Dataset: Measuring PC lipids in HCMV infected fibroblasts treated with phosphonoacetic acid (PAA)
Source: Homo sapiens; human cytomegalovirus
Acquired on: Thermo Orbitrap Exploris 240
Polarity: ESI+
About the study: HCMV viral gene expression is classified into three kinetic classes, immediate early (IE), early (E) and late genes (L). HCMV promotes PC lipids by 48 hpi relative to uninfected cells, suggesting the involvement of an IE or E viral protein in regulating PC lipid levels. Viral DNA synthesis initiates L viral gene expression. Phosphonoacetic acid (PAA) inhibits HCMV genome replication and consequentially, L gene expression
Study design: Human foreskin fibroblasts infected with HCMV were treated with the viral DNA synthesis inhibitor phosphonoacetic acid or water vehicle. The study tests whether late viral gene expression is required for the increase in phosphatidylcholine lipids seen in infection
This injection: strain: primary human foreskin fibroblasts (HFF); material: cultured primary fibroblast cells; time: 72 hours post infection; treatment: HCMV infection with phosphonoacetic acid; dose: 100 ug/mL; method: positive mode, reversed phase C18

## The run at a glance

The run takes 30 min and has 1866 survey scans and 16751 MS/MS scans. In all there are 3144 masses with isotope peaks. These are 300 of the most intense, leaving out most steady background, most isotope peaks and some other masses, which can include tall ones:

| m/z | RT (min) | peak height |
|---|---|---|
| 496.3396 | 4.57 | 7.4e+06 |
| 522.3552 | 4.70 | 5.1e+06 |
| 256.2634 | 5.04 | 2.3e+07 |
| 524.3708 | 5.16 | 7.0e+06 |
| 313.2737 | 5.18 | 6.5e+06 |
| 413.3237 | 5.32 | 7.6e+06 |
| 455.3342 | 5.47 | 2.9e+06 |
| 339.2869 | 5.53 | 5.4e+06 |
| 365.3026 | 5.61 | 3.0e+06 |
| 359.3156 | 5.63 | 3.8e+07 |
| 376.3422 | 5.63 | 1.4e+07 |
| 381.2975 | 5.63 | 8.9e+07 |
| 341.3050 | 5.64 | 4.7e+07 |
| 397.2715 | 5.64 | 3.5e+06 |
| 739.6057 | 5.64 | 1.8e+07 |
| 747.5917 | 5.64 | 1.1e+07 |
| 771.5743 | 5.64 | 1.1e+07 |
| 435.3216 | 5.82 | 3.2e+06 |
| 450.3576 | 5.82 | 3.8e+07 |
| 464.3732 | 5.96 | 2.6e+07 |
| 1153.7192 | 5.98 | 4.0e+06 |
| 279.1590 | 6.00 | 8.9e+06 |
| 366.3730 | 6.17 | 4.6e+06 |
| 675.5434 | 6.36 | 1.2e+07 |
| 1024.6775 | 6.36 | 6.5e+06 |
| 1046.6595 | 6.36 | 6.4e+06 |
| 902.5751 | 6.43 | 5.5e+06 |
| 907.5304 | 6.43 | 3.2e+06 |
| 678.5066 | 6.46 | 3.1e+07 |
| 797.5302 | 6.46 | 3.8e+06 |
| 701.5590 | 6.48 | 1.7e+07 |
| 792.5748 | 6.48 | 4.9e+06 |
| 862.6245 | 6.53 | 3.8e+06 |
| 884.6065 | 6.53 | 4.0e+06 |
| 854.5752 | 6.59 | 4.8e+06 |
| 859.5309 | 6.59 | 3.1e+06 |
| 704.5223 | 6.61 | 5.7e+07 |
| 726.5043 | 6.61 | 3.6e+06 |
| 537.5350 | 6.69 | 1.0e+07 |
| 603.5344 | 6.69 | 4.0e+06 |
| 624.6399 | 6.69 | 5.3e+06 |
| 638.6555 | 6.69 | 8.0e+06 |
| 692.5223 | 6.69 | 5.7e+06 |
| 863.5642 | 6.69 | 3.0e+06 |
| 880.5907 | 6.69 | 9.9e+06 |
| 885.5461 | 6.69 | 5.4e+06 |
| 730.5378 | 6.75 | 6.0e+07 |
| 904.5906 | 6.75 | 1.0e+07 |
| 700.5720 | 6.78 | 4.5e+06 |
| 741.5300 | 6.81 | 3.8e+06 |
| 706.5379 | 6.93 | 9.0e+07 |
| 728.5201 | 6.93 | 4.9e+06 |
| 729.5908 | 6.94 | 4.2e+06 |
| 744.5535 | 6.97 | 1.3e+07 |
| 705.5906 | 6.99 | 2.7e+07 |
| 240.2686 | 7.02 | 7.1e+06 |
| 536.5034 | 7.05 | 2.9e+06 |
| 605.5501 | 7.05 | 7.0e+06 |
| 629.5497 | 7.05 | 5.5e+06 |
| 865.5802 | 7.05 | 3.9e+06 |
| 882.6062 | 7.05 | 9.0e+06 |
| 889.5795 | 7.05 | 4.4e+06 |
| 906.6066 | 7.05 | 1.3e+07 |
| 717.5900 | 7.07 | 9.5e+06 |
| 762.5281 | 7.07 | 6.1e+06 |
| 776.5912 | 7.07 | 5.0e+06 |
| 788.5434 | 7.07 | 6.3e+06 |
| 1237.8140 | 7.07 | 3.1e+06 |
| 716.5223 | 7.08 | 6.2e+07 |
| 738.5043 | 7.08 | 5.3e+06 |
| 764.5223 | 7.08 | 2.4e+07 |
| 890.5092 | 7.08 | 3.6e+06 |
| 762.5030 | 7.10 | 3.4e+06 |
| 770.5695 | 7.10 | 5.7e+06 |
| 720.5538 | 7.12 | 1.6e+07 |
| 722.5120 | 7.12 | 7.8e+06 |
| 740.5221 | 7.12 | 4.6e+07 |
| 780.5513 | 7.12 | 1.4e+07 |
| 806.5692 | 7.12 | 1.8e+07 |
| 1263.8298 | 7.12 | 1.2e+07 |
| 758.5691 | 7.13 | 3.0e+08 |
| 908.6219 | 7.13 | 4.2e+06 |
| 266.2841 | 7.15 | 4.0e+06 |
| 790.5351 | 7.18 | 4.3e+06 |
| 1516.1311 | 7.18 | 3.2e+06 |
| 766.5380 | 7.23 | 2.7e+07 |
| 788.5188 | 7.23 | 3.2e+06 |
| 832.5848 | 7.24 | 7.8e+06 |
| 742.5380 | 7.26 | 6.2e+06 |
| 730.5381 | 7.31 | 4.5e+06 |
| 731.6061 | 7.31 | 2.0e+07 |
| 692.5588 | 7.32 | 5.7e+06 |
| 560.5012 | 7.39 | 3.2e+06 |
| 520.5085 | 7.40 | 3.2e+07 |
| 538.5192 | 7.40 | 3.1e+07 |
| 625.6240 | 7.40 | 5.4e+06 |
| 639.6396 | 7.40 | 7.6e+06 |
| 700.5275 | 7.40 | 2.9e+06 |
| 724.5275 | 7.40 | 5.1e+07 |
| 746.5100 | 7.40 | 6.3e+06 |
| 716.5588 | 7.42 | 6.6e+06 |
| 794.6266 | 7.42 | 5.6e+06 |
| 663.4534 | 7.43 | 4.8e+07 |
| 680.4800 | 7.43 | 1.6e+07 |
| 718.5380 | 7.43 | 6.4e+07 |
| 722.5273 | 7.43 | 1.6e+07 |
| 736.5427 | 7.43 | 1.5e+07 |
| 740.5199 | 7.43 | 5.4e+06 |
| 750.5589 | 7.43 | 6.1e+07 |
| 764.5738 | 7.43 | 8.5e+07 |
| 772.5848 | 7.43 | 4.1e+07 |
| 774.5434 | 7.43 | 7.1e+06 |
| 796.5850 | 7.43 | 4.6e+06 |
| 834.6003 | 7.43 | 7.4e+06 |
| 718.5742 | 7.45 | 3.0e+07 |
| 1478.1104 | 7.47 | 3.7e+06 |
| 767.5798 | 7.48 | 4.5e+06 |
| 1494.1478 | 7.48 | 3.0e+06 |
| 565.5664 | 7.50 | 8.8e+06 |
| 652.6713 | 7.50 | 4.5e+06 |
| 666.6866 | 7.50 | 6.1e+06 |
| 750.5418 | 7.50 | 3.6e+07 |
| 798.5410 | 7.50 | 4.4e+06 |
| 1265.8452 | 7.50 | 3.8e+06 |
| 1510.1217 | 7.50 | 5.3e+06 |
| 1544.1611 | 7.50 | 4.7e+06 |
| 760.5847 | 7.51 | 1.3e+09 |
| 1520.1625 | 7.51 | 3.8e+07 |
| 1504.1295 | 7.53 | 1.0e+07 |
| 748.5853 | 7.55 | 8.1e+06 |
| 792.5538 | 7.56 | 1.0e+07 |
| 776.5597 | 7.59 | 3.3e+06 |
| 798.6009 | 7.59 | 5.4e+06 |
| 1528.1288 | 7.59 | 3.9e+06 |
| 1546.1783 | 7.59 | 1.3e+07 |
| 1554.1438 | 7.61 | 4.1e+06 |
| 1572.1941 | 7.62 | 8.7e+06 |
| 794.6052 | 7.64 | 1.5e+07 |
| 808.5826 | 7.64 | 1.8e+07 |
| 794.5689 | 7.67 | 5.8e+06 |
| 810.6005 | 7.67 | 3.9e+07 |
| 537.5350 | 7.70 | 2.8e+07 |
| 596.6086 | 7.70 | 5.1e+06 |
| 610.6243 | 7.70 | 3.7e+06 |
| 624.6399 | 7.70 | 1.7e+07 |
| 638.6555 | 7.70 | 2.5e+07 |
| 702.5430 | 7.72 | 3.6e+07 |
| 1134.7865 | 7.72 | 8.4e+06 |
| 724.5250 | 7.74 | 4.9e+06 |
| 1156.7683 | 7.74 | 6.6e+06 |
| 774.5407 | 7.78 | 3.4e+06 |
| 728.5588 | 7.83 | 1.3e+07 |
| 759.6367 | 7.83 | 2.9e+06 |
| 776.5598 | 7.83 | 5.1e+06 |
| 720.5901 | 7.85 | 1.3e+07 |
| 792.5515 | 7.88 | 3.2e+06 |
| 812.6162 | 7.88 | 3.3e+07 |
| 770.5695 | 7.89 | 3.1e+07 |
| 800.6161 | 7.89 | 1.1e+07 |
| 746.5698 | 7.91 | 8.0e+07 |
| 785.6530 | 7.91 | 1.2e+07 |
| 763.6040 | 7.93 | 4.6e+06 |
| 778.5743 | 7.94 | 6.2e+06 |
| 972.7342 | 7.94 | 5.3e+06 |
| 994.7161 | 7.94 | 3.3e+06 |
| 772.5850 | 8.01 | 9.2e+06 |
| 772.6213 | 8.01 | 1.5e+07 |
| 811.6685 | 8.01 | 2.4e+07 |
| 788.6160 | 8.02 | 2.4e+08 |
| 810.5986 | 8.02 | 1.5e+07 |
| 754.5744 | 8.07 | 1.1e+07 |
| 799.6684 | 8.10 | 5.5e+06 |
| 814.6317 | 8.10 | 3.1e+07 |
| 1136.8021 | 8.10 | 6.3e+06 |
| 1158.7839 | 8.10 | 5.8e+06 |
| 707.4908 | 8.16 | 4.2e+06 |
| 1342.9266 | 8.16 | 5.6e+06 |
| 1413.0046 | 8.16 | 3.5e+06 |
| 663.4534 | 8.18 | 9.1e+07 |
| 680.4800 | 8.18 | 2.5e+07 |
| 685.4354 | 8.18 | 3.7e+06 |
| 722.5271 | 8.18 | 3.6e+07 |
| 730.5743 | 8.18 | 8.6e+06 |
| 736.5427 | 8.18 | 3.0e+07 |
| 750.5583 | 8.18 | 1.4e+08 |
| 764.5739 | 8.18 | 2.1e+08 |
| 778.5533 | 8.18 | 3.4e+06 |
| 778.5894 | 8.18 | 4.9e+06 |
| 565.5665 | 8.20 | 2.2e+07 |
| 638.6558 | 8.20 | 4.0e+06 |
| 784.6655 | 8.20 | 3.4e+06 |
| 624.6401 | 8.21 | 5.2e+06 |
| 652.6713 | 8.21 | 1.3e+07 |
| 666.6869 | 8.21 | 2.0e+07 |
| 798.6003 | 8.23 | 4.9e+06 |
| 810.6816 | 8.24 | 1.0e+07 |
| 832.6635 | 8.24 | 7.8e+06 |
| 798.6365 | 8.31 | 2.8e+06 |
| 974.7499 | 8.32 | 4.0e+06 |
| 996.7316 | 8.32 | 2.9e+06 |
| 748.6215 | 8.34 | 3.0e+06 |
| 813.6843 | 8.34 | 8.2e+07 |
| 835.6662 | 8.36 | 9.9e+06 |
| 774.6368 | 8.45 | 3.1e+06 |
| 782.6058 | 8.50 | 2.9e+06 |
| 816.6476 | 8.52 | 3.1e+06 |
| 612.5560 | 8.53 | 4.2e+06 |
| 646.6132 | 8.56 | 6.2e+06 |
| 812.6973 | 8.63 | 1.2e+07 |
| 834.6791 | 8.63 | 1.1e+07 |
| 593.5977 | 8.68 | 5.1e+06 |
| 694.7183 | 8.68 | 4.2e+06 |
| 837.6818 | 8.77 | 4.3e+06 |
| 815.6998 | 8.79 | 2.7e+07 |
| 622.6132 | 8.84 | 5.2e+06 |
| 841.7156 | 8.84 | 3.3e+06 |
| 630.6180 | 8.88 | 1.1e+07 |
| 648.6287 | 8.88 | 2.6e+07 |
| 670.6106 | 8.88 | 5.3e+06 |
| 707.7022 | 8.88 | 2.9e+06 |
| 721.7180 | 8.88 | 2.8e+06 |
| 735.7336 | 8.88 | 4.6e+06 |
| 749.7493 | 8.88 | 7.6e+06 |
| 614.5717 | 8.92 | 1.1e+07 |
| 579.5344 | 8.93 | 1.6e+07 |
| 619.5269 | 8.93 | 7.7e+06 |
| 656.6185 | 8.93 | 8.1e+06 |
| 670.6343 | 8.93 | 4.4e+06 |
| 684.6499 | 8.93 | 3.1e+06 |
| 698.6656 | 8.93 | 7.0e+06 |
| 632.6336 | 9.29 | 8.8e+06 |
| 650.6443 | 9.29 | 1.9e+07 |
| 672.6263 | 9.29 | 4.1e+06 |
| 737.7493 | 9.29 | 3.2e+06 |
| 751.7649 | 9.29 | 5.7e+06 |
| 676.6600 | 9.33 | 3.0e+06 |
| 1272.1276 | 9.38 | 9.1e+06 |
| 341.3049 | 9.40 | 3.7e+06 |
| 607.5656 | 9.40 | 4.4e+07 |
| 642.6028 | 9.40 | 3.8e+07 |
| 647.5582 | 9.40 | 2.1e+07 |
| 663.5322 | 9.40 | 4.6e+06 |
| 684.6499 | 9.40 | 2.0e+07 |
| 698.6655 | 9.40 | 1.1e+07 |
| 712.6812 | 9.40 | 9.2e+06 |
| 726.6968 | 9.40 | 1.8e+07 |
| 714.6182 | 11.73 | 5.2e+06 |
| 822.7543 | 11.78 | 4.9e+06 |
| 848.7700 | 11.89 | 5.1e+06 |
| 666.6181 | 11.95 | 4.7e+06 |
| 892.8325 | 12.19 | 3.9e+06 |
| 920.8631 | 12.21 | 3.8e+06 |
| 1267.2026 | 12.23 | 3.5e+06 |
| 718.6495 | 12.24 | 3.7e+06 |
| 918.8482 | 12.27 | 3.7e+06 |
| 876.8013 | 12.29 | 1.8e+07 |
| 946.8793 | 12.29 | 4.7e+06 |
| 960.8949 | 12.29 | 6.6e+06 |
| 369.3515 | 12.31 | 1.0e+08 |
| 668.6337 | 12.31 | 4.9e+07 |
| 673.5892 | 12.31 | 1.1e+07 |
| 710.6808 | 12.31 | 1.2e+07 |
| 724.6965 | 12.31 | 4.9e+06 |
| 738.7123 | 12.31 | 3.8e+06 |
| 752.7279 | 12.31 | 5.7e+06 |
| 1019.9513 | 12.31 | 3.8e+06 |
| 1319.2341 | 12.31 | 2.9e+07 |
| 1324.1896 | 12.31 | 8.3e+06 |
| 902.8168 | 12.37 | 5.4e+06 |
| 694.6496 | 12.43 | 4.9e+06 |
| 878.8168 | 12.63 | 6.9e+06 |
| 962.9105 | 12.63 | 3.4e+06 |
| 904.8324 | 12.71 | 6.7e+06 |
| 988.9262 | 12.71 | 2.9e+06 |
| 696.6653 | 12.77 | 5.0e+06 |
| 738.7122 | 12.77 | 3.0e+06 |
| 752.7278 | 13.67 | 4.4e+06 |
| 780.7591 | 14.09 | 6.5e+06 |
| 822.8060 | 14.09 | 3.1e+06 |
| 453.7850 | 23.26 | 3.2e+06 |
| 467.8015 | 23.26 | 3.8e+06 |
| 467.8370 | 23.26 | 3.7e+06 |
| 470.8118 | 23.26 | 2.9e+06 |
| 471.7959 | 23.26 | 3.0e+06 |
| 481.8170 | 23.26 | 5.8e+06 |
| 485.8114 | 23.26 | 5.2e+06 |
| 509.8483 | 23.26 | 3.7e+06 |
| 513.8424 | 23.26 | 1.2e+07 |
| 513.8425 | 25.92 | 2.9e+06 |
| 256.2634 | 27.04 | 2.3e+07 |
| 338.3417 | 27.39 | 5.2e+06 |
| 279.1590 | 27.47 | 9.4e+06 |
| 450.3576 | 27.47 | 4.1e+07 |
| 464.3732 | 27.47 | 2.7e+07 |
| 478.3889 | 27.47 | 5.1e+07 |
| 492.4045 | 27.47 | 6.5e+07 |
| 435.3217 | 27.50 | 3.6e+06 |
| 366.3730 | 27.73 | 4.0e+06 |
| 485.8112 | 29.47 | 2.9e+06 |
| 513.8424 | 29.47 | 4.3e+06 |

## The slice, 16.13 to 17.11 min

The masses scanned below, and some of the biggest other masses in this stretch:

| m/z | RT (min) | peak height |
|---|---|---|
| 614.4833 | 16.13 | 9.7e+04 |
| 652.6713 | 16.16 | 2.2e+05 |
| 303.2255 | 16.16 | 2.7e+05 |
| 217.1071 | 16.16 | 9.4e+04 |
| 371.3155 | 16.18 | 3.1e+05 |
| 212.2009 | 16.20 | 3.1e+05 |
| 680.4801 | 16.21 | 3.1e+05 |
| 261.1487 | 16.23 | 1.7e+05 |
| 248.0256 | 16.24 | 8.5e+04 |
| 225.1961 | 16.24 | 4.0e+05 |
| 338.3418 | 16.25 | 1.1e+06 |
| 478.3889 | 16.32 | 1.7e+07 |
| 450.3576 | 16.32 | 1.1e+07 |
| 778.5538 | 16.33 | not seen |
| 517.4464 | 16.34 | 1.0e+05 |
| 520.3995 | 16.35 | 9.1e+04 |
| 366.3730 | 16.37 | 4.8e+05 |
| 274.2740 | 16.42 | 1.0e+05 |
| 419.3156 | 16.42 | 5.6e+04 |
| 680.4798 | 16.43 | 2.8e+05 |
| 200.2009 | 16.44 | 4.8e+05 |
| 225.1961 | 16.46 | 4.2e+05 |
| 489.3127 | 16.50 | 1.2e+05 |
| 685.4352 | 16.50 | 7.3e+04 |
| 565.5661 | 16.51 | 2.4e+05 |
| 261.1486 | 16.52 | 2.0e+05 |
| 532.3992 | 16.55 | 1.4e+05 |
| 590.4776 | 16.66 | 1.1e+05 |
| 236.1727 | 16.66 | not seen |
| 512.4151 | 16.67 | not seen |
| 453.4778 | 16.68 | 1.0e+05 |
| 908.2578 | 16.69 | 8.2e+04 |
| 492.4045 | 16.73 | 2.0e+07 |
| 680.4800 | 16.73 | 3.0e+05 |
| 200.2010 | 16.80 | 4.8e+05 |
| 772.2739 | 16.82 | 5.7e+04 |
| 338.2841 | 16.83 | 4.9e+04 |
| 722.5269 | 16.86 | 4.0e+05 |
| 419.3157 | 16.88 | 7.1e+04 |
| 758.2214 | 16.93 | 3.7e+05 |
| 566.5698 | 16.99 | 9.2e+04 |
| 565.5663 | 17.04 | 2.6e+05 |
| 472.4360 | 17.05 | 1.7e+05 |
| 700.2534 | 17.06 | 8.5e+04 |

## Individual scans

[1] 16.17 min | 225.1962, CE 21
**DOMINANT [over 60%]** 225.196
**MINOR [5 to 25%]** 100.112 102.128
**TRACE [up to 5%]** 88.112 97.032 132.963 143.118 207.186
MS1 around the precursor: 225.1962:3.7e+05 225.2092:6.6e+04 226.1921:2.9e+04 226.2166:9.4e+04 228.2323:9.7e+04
C13H24N2O, seen as [M+H]+; assigned to Dicyclohexylurea, O=C(NC1CCCCC1)NC1CCCCC1. Likely class: Organic carbonic acids and derivatives.
Assigned peaks:
  225.196 C13H25N2O+ precursor
  207.186 C13H23N2+
  143.118 C7H15N2O+ (*NC(=O)NC1CCCCC1)
  102.128 C6H16N+
  100.112 C6H14N+ (*NC1CCCCC1)
  88.112 C5H14N+
Candidates for C13H24N2O [M+H]+, with the chance of each:
  Dicyclohexylurea, O=C(NC1CCCCC1)NC1CCCCC1 0.92
  other 0.08

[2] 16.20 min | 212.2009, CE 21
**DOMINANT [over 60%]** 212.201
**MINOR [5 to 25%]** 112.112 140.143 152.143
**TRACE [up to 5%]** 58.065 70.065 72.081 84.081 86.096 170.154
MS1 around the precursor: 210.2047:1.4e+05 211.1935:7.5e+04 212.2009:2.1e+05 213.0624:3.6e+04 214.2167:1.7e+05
Ion formula C13H26NO+; adduct and structure open.
Assigned peaks:
  212.201 C13H26NO+ precursor
  170.154 C10H20NO+
  152.143 C10H18N+
  140.143 C9H18N+
  112.112 C7H14N+
  86.096 C5H12N+
  84.081 C5H10N+
  72.081 C4H10N+
  70.065 C4H8N+
  58.065 C3H8N+

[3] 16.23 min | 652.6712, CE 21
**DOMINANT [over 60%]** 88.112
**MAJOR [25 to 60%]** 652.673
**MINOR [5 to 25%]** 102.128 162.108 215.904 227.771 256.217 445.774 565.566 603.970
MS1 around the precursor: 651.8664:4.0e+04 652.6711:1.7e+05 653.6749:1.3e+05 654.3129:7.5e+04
Candidate ion formulas, none certain: C41H86N3O2+ 0.36. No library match.

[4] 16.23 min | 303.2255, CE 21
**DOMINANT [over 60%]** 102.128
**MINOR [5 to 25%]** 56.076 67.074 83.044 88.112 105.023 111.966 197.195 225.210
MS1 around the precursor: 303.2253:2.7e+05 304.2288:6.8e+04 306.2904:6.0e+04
No formula scored well. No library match.

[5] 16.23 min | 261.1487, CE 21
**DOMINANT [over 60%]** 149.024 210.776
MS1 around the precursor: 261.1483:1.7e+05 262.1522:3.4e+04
Ion formula C16H21O3+; adduct and structure open. Another ion of the same compound would help confirm this.
Assigned peaks:
  149.024 C8H5O3+

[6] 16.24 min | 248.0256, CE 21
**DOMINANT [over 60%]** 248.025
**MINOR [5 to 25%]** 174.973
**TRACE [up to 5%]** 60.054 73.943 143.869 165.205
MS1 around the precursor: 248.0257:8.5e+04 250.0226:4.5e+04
Reads as inorganic or metal-containing ion.

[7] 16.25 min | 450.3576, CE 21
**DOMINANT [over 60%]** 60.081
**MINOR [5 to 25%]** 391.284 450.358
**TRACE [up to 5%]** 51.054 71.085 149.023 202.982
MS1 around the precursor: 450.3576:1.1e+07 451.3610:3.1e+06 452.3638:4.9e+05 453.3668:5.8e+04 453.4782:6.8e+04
Ion formula C27H48NO4+; adduct and structure open.
Assigned peaks:
  450.358 C27H48NO4+ precursor
  391.284 C24H39O4+
  149.023 C8H5O3+
  60.081 C3H10N+

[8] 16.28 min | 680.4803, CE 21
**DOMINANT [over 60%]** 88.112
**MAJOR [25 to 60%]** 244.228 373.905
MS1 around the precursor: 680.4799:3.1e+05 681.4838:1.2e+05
Ion formula C42H67NO4P+; adduct and structure open. Another ion of the same compound would help confirm this.

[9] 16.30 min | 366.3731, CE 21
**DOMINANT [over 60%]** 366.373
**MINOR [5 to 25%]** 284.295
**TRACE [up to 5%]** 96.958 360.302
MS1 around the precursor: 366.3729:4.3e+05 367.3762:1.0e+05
Ion formula C24H48NO+; adduct and structure open.
Assigned peaks:
  366.373 C24H48NO+ precursor
  284.295 C18H38NO+
Candidates for C24H47NO [M+H]+, with the chance of each:
  N-cyclohexyloctadecanamide, CCCCCCCCCCCCCCCCCC(=O)NC1CCCCC1 0.11
  other 0.89

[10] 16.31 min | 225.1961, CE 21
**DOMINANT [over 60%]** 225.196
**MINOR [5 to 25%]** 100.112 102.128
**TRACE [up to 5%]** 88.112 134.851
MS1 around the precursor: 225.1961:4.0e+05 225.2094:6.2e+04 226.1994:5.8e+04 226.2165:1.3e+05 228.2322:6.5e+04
C13H24N2O, seen as [M+H]+; assigned to Dicyclohexylurea, O=C(NC1CCCCC1)NC1CCCCC1.
Assigned peaks:
  225.196 C13H25N2O+ precursor
  102.128 C6H16N+
  100.112 C6H14N+ (*NC1CCCCC1)
  88.112 C5H14N+
Candidates for C13H24N2O [M+H]+, with the chance of each:
  Dicyclohexylurea, O=C(NC1CCCCC1)NC1CCCCC1 0.92
  other 0.08

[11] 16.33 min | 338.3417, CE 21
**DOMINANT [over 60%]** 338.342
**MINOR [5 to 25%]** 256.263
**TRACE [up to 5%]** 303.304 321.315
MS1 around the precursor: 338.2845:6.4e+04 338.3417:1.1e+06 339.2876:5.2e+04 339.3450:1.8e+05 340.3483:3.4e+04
Ion formula C22H44NO+; adduct and structure open.
Assigned peaks:
  338.342 C22H44NO+ precursor
  321.315 C22H41O+
  303.304 C22H39+
  256.263 C16H34NO+

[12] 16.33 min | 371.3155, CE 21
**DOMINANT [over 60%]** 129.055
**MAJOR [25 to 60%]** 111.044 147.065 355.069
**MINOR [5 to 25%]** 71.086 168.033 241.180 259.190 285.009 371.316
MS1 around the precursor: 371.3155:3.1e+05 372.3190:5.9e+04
C22H43O4+; most likely C22H42O4 as [M+H]+. No structure assigned. Likely class: Fatty Acyls.
Assigned peaks:
  371.316 C22H43O4+ precursor
  259.190 C14H27O4+
  241.180 C14H25O3+
  147.065 C6H11O4+
  129.055 C6H9O3+
  111.044 C6H7O2+
  71.086 C5H11+

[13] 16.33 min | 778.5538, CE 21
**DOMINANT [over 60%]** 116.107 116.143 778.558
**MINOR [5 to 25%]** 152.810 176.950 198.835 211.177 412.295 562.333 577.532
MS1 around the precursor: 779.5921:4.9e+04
No formula scored well. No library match.

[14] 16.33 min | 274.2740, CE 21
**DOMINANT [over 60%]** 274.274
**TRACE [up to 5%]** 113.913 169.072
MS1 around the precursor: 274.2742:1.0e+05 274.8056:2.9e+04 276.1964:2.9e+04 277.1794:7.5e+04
Ion formula C16H36NO2+; adduct and structure open. This scan alone may not settle the call.

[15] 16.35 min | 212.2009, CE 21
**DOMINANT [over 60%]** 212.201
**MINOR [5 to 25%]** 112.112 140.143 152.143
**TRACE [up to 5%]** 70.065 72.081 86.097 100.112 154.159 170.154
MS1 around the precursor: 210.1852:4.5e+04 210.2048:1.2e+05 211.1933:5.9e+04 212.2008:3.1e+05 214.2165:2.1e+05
Ion formula C13H26NO+; adduct and structure open.
Assigned peaks:
  212.201 C13H26NO+ precursor
  170.154 C10H20NO+
  154.159 C10H20N+
  152.143 C10H18N+
  140.143 C9H18N+
  112.112 C7H14N+
  100.112 C6H14N+
  86.097 C5H12N+
  72.081 C4H10N+
  70.065 C4H8N+

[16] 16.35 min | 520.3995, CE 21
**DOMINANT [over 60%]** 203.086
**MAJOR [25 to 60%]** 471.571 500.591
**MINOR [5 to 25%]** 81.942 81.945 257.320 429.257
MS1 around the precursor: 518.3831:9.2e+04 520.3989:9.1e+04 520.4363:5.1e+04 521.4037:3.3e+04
Candidate ion formulas, none certain: C31H54NO5+ 0.19. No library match.

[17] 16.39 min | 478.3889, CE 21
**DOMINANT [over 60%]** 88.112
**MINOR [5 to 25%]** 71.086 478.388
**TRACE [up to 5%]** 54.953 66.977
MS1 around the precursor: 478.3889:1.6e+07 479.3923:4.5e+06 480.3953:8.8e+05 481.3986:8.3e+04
Ion formula C29H52NO4+; adduct and structure open.
Assigned peaks:
  478.388 C29H52NO4+ precursor
  88.112 C5H14N+
  71.086 C5H11+

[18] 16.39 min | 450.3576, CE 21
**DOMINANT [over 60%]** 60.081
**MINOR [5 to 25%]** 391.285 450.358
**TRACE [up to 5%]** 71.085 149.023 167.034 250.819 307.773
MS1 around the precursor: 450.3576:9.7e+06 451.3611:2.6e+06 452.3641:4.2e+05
Ion formula C27H48NO4+; adduct and structure open.
Assigned peaks:
  450.358 C27H48NO4+ precursor
  391.285 C24H39O4+
  60.081 C3H10N+

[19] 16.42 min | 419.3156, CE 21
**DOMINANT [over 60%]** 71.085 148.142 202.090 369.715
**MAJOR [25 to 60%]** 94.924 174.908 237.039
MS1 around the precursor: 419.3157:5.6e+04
C26H43O4+; most likely C26H42O4 as [M+H]+. No structure assigned. Much of the strong signal is not assigned to this ion.

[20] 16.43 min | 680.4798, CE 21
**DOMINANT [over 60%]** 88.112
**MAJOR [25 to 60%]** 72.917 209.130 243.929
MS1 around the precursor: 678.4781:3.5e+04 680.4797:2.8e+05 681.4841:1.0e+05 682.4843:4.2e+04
Ion formula C42H67NO4P+; adduct and structure open. Another ion of the same compound would help confirm this.
Assigned peaks:
  209.130 C9H22O3P+

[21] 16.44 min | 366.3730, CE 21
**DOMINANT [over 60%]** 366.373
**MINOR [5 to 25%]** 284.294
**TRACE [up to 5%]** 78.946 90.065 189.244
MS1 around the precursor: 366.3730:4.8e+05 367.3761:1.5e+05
Ion formula C24H48NO+; adduct and structure open.
Assigned peaks:
  366.373 C24H48NO+ precursor
  284.294 C18H38NO+
Candidates for C24H47NO [M+H]+, with the chance of each:
  N-cyclohexyloctadecanamide, CCCCCCCCCCCCCCCCCC(=O)NC1CCCCC1 0.14
  other 0.86

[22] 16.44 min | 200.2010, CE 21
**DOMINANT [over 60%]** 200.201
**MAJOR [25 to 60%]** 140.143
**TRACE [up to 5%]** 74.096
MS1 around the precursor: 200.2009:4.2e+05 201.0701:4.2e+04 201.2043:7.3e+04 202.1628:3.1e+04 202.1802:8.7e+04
Ion formula C12H26NO+; adduct and structure open.
Assigned peaks:
  200.201 C12H26NO+ precursor
  140.143 C9H18N+

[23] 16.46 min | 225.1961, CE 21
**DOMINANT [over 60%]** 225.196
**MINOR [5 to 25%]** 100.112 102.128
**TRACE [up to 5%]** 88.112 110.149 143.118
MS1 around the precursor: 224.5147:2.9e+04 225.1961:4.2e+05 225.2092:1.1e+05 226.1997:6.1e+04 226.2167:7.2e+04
C13H24N2O, seen as [M+H]+; assigned to Dicyclohexylurea, O=C(NC1CCCCC1)NC1CCCCC1.
Assigned peaks:
  225.196 C13H25N2O+ precursor
  143.118 C7H15N2O+ (*NC(=O)NC1CCCCC1)
  102.128 C6H16N+
  100.112 C6H14N+ (*NC1CCCCC1)
  88.112 C5H14N+
Candidates for C13H24N2O [M+H]+, with the chance of each:
  Dicyclohexylurea, O=C(NC1CCCCC1)NC1CCCCC1 0.92
  other 0.08

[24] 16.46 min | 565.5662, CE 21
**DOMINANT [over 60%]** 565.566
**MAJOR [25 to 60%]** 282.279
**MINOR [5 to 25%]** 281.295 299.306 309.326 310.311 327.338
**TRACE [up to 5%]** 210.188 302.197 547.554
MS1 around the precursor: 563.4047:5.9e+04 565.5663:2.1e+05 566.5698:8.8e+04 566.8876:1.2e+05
Ion formula C36H73N2O2+; adduct and structure open.
Assigned peaks:
  565.566 C36H73N2O2+ precursor
  327.338 C20H43N2O+
  310.311 C20H40NO+
  309.326 C20H41N2+
  299.306 C18H39N2O+
  282.279 C18H36NO+
  281.295 C18H37N2+

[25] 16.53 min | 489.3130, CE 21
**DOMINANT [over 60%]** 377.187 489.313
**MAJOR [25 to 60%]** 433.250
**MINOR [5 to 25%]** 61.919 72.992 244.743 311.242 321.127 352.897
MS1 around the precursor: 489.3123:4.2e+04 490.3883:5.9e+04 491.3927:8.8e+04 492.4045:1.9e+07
Losses from the precursor: C4H8 to 433.250. No formula scored well. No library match.

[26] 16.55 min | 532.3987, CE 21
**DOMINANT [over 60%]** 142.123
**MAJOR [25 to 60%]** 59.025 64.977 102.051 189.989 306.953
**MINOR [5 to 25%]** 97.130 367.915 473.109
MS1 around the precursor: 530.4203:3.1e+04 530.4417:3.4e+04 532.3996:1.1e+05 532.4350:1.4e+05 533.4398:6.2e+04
Tentative composition C32H54NO5+. This scan alone may not settle the call. Much of the strong signal is not assigned to this ion. The spectrum may be mixed.

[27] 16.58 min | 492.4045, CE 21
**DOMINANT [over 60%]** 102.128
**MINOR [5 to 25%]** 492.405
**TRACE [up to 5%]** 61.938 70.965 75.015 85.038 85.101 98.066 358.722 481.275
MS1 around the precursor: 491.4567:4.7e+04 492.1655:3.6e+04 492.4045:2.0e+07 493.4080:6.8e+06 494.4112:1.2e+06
Tentative composition C30H54NO4+. This scan alone may not settle the call.
Assigned peaks:
  492.405 C30H54NO4+ precursor
  85.101 C6H13+

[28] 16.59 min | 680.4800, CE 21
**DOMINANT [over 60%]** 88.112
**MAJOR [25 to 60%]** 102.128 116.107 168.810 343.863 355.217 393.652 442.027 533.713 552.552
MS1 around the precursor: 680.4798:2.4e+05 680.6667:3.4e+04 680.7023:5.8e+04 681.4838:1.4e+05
Ion formula C42H67NO4P+; adduct and structure open. Another ion of the same compound would help confirm this. Much of the strong signal is not assigned to this ion.

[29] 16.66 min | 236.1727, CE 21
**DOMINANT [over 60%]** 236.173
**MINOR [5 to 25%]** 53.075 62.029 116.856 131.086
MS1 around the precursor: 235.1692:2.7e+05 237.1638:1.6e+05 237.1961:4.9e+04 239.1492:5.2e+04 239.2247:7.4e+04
Tentative composition C15H23O2+. What was isolated is the M+1 isotope of that ion.

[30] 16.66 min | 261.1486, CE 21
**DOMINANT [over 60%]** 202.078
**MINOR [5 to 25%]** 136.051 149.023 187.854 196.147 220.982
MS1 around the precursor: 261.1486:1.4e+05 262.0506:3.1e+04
Ion formula C16H21O3+; adduct and structure open. Another ion of the same compound would help confirm this.

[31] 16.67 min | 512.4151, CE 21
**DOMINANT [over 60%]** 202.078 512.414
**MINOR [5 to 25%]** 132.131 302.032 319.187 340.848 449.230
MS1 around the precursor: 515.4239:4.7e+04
Tentative composition C26H58NO8+. This scan alone may not settle the call.

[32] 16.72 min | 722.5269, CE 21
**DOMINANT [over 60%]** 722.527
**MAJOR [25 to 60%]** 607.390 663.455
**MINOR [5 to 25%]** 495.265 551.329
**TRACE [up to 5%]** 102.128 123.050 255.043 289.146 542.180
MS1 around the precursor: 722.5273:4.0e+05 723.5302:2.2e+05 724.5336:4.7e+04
Losses from the precursor: C3H9N to 663.455. No formula scored well. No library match.

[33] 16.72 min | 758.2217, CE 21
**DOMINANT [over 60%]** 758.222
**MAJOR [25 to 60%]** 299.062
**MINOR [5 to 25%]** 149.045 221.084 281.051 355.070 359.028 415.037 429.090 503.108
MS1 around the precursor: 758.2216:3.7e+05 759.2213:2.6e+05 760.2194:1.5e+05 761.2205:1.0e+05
No formula scored well. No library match.

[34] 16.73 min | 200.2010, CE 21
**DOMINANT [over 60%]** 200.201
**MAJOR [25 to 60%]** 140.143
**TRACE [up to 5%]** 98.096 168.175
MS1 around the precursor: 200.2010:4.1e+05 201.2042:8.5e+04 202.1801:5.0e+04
C12H26NO+; most likely C12H25NO as [M+H]+. No structure assigned.
Assigned peaks:
  200.201 C12H26NO+ precursor
  140.143 C9H18N+

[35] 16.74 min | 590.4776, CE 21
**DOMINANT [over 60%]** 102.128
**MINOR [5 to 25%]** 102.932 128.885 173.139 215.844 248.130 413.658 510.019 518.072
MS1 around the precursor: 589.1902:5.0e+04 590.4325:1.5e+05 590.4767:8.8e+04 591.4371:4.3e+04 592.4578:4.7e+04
Tentative composition C36H64NO5+. This scan alone may not settle the call. The spectrum may be mixed.

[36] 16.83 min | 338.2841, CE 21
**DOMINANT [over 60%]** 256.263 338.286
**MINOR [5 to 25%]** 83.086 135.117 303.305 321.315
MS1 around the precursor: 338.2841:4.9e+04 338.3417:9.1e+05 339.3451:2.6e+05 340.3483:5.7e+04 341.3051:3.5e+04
No formula scored well. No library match. The spectrum may be mixed.

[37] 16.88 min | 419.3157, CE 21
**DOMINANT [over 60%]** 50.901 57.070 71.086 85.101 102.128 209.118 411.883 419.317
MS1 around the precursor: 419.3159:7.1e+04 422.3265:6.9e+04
C26H43O4+; most likely C26H42O4 as [M+H]+. No structure assigned.
Assigned peaks:
  419.317 C26H43O4+ precursor
  209.118 C12H17O3+
  85.101 C6H13+
  71.086 C5H11+
  57.070 C4H9+
Candidates for C26H42O4 [M+H]+, with the chance of each:
  Maxacalcitol, C=C1C(=CC=C2CCCC3(C)C2CCC3C(C)OCCC(C)(C)O)CC(O)CC1O 0.26
  Diisononyl phthalate, CC(C)CCCCCCOC(=O)c1ccccc1C(=O)OCCCCCCC(C)C 0.03
  other 0.71

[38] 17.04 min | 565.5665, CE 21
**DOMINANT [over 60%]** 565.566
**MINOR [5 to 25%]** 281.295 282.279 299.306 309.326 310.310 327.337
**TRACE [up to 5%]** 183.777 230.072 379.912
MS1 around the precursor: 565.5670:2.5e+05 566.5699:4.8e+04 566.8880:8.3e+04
[M+H]+ of C36H72N2O2; probably N-[2-(hexadecanoylamino)ethyl]octadecanamide, CCCCCCCCCCCCCCCCCC(=O)NCCNC(=O)CCCCCCCCCCCCCCC or a near isomer.
Assigned peaks:
  565.566 C36H73N2O2+ precursor
  327.337 C20H43N2O+
  310.310 C20H40NO+
  309.326 C20H41N2+
  299.306 C18H39N2O+
  282.279 C18H36NO+
  281.295 C18H37N2+

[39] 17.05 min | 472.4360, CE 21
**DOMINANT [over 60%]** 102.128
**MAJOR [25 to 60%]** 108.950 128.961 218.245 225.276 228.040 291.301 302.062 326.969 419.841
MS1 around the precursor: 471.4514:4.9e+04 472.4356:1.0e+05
Tentative composition C28H58NO4+. This scan alone may not settle the call. Much of the strong signal is not assigned to this ion.

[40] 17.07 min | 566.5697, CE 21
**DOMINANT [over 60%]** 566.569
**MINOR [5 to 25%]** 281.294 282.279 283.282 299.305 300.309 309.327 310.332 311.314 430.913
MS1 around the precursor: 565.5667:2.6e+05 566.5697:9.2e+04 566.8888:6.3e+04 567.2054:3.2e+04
Ion formula C36H73N2O2+; adduct and structure open. What was isolated is the M+1 isotope of that ion. The spectrum may be mixed.

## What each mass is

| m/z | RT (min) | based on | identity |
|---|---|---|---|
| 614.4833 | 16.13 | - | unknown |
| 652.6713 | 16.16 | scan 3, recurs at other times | unknown (perhaps background, or a peak's tail) |
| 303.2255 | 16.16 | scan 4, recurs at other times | unknown (perhaps background, or a peak's tail) |
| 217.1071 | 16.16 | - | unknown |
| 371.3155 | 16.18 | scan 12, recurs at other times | probably C22H42O4 [M+H]+ (perhaps background, or a peak's tail) |
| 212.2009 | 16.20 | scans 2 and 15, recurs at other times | C13H26NO+ (perhaps background, or a peak's tail) |
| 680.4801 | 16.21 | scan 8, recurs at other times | probably C42H67NO4P+ (perhaps background, or a peak's tail) |
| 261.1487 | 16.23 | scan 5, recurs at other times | probably C16H21O3+ (perhaps background, or a peak's tail) |
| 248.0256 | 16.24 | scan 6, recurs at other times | probably an inorganic or metal-containing ion (perhaps background, or a peak's tail) |
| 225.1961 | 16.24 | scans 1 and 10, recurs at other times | Dicyclohexylurea, C13H24N2O [M+H]+, usually a lab contaminant (perhaps background, or a peak's tail) |
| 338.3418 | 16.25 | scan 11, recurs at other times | C22H44NO+ (perhaps background, or a peak's tail) |
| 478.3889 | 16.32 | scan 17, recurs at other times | C29H52NO4+ (perhaps background, or a peak's tail) |
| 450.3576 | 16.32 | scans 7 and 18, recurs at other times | C27H48NO4+ (perhaps background, or a peak's tail) |
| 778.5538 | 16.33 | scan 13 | unknown |
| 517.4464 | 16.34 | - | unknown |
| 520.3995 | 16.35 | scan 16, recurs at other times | unknown (perhaps background, or a peak's tail) |
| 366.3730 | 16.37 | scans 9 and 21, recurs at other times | C24H48NO+ (perhaps background, or a peak's tail) |
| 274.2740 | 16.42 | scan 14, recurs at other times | probably C16H36NO2+ (perhaps background, or a peak's tail) |
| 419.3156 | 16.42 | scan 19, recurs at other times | probably C26H42O4 [M+H]+ (the spectrum may be mixed) (perhaps background, or a peak's tail) |
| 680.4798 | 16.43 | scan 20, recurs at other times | probably C42H67NO4P+ (perhaps background, or a peak's tail) |
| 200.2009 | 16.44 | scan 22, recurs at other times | C12H26NO+ (perhaps background, or a peak's tail) |
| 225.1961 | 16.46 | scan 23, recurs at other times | Dicyclohexylurea, C13H24N2O [M+H]+, usually a lab contaminant (perhaps background, or a peak's tail) |
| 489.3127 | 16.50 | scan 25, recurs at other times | unknown (perhaps background, or a peak's tail) |
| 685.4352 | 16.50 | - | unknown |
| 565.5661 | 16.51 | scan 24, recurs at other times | C36H73N2O2+ (perhaps background, or a peak's tail) |
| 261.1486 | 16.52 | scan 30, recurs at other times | probably C16H21O3+ (perhaps background, or a peak's tail) |
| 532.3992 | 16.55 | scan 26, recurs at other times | tentatively C32H54NO5+ (the spectrum may be mixed) (perhaps background, or a peak's tail) |
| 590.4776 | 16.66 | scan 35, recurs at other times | tentatively C36H64NO5+ (the spectrum may be mixed) (perhaps background, or a peak's tail) |
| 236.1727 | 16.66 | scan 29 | perhaps an isotope peak of C15H23O2+ (not in the survey scan, so doubtful) |
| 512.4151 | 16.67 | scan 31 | tentatively C26H58NO8+ (not in the survey scan, so doubtful) |
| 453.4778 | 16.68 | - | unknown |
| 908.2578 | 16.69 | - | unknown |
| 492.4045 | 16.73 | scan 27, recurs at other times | tentatively C30H54NO4+ (perhaps background, or a peak's tail) |
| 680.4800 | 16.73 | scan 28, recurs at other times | probably C42H67NO4P+ (the spectrum may be mixed) (perhaps background, or a peak's tail) |
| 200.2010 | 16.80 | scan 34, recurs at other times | probably C12H25NO [M+H]+ (perhaps background, or a peak's tail) |
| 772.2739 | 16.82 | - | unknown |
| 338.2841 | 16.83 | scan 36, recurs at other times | unknown (perhaps background, or a peak's tail) |
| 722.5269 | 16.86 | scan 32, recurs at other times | unknown (perhaps background, or a peak's tail) |
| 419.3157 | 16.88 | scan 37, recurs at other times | probably C26H42O4 [M+H]+ (perhaps background, or a peak's tail) |
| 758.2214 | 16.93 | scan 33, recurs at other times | unknown (perhaps background, or a peak's tail) |
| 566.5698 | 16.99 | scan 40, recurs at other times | perhaps an isotope peak of C36H73N2O2+ (perhaps background, or a peak's tail) |
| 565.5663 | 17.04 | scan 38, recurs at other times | likely N-[2-(hexadecanoylamino)ethyl]octadecanamide or an isomer, C36H72N2O2 [M+H]+, usually a lab contaminant (perhaps background, or a peak's tail) |
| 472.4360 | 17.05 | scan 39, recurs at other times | tentatively C28H58NO4+ (the spectrum may be mixed) (perhaps background, or a peak's tail) |
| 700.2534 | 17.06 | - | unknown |